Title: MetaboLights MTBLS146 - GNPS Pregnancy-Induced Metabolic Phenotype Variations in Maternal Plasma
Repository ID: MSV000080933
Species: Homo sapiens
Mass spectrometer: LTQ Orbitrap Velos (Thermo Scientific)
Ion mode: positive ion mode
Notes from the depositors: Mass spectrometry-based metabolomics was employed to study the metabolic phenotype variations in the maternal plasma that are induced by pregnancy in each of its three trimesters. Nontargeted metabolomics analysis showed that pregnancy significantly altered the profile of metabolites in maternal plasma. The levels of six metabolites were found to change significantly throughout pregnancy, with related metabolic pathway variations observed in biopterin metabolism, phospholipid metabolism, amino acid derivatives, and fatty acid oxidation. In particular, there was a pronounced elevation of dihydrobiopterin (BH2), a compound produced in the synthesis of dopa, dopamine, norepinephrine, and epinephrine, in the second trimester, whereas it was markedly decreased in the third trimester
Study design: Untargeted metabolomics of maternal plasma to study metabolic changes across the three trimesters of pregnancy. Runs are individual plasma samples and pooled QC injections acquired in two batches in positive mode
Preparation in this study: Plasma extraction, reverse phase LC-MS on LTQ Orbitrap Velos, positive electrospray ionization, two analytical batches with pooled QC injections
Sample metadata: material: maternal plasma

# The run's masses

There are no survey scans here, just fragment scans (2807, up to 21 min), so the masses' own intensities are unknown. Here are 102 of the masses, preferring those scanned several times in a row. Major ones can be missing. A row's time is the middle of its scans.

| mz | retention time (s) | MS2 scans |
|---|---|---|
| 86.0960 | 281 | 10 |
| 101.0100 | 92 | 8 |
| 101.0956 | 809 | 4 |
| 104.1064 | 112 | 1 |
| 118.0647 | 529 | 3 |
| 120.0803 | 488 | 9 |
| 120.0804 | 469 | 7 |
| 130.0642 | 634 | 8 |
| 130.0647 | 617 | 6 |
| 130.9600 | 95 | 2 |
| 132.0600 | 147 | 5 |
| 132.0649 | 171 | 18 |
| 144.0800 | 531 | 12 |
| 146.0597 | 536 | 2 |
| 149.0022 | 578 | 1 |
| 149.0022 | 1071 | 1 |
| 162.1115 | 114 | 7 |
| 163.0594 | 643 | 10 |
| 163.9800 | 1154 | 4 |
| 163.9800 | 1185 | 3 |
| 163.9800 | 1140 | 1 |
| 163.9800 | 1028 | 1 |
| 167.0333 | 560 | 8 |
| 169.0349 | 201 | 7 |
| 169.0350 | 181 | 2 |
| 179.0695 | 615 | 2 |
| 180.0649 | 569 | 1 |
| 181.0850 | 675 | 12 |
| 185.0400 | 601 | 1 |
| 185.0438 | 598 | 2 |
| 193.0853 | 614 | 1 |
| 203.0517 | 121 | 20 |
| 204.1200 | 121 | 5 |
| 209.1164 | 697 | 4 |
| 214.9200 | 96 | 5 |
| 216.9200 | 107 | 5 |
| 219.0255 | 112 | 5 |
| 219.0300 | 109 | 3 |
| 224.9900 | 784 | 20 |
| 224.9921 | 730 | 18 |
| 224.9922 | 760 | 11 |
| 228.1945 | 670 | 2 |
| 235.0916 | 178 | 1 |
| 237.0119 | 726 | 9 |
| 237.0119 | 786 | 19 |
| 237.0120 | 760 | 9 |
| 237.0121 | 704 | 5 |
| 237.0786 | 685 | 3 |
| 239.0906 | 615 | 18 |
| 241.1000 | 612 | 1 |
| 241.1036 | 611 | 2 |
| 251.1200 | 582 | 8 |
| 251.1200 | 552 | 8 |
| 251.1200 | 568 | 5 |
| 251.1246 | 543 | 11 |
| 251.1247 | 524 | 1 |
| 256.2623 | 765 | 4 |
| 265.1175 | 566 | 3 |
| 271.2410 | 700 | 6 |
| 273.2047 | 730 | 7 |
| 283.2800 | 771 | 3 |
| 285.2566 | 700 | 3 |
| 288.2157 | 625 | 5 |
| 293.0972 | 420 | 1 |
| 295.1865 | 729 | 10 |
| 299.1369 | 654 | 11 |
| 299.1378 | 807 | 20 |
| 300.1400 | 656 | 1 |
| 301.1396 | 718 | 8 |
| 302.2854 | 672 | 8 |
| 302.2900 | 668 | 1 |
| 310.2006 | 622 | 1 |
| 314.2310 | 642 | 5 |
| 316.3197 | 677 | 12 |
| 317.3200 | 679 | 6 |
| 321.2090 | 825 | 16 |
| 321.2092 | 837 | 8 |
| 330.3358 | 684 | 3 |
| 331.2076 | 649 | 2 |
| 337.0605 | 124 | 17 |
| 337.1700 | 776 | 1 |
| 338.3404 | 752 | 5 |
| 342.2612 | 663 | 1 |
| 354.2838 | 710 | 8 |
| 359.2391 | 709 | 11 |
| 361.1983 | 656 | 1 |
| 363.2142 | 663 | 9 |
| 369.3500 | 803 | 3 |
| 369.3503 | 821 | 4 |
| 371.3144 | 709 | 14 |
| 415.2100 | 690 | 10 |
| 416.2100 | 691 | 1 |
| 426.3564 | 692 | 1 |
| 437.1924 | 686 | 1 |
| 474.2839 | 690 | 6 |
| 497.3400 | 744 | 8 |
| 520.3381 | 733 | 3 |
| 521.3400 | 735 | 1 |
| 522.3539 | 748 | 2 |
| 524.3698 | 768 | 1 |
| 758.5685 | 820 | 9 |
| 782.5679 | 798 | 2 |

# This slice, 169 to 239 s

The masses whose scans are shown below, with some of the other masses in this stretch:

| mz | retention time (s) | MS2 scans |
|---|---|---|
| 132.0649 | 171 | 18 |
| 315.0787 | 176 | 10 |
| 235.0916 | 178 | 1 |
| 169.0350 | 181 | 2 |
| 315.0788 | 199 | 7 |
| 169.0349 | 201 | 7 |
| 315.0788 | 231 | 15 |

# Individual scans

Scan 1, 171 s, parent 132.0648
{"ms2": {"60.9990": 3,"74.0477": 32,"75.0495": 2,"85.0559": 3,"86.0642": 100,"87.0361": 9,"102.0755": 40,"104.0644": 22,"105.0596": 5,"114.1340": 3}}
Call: Ion formula probably C5H10NO3+. This scan alone may not settle the call. Some main peaks are unassigned, so the spectrum may be mixed.

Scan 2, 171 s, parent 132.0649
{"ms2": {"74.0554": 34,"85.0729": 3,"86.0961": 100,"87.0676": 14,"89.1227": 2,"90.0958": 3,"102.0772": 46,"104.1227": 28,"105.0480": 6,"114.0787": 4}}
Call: Ion formula probably C5H10NO3+. This scan alone may not settle the call. Some main peaks are unassigned, so the spectrum may be mixed.

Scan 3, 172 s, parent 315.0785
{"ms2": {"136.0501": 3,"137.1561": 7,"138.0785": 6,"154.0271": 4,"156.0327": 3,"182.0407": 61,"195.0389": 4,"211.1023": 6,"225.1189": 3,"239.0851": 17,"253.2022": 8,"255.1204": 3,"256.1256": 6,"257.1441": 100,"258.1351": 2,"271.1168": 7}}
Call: Ion formula probably C10H16N2NaO8+. This scan alone may not settle the call. Some main peaks are unassigned, so the spectrum may be mixed.

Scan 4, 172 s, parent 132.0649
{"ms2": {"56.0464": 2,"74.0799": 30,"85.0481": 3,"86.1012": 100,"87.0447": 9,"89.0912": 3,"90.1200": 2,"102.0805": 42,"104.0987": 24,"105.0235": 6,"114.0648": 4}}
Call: Ion formula probably C5H10NO3+. This scan alone may not settle the call. Some main peaks are unassigned, so the spectrum may be mixed.

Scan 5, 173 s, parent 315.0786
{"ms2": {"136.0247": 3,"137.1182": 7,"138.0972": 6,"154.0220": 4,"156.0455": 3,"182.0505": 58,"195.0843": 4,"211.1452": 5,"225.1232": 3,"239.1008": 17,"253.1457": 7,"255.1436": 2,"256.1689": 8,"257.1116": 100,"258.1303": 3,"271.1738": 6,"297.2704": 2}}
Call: Ion formula probably C10H16N2NaO8+. This scan alone may not settle the call. Some main peaks are unassigned, so the spectrum may be mixed.

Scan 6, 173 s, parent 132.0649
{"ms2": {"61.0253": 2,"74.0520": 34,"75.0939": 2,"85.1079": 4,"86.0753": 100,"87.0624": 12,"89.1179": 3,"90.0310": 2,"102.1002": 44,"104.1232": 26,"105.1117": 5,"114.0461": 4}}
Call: Ion formula probably C5H10NO3+. This scan alone may not settle the call. Some main peaks are unassigned, so the spectrum may be mixed.

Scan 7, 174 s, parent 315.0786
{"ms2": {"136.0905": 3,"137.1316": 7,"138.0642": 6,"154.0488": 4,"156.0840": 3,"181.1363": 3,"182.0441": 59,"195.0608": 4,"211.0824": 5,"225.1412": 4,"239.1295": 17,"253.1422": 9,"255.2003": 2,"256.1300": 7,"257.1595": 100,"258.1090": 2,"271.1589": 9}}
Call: Ion formula probably C10H16N2NaO8+. This scan alone may not settle the call. Some main peaks are unassigned, so the spectrum may be mixed.

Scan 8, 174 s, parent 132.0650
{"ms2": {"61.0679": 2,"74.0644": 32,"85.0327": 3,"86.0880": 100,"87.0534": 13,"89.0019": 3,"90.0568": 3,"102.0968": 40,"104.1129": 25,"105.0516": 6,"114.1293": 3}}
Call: Ion formula probably C5H10NO3+. This scan alone may not settle the call. Some main peaks are unassigned, so the spectrum may be mixed.

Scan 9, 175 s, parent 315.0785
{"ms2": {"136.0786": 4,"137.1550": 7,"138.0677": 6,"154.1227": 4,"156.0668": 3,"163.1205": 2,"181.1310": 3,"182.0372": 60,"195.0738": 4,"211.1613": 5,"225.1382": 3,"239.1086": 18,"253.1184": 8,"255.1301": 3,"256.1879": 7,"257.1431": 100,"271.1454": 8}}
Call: Ion formula probably C10H16N2NaO8+. This scan alone may not settle the call. Some main peaks are unassigned, so the spectrum may be mixed.

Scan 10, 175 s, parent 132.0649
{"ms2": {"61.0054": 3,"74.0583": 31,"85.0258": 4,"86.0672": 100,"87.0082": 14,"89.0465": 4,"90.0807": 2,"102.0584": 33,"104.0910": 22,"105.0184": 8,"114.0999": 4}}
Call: Ion formula probably C5H10NO3+. This scan alone may not settle the call. Some main peaks are unassigned, so the spectrum may be mixed.

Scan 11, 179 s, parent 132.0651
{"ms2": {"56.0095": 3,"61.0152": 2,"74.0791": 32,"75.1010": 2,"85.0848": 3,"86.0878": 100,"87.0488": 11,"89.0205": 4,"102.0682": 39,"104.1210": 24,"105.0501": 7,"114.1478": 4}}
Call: Ion formula probably C5H10NO3+. This scan alone may not settle the call. Some main peaks are unassigned, so the spectrum may be mixed.

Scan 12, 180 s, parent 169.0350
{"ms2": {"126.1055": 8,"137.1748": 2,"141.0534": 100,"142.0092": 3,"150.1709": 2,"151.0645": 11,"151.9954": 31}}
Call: Ion formula probably C5H5N4O3+. This scan alone may not settle the call. Some main peaks are unassigned, so the spectrum may be mixed.

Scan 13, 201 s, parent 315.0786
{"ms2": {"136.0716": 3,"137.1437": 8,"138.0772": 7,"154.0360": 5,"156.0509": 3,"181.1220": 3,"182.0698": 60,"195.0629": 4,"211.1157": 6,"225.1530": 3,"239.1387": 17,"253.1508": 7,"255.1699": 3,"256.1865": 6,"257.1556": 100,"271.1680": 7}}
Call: Ion formula probably C10H16N2NaO8+. This scan alone may not settle the call. Some main peaks are unassigned, so the spectrum may be mixed.

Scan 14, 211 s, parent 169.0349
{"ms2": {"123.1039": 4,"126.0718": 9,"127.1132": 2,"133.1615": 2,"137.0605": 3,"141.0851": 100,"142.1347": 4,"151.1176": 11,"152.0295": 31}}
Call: Ion formula probably C5H5N4O3+. This scan alone may not settle the call. Some main peaks are unassigned, so the spectrum may be mixed.

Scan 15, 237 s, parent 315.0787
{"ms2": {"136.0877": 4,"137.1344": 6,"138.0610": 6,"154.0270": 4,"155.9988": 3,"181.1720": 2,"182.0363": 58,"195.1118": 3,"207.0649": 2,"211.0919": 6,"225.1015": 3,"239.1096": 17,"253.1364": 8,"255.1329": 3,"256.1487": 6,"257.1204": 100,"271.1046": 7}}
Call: Ion formula probably C10H16N2NaO8+. This scan alone may not settle the call. Some main peaks are unassigned, so the spectrum may be mixed.

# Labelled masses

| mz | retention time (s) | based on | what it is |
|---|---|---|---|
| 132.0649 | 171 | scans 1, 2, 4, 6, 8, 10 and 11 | tentatively C5H10NO3+ (the spectrum may be mixed) |
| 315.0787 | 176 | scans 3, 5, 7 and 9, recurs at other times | tentatively C10H16N2NaO8+ (the spectrum may be mixed) (perhaps background, or a peak's tail) |
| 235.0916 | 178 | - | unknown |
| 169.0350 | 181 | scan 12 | tentatively C5H5N4O3+ (the spectrum may be mixed) |
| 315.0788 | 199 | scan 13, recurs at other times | tentatively C10H16N2NaO8+ (the spectrum may be mixed) (perhaps background, or a peak's tail) |
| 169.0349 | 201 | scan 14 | tentatively C5H5N4O3+ (the spectrum may be mixed) |
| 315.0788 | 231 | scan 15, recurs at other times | tentatively C10H16N2NaO8+ (the spectrum may be mixed) (perhaps background, or a peak's tail) |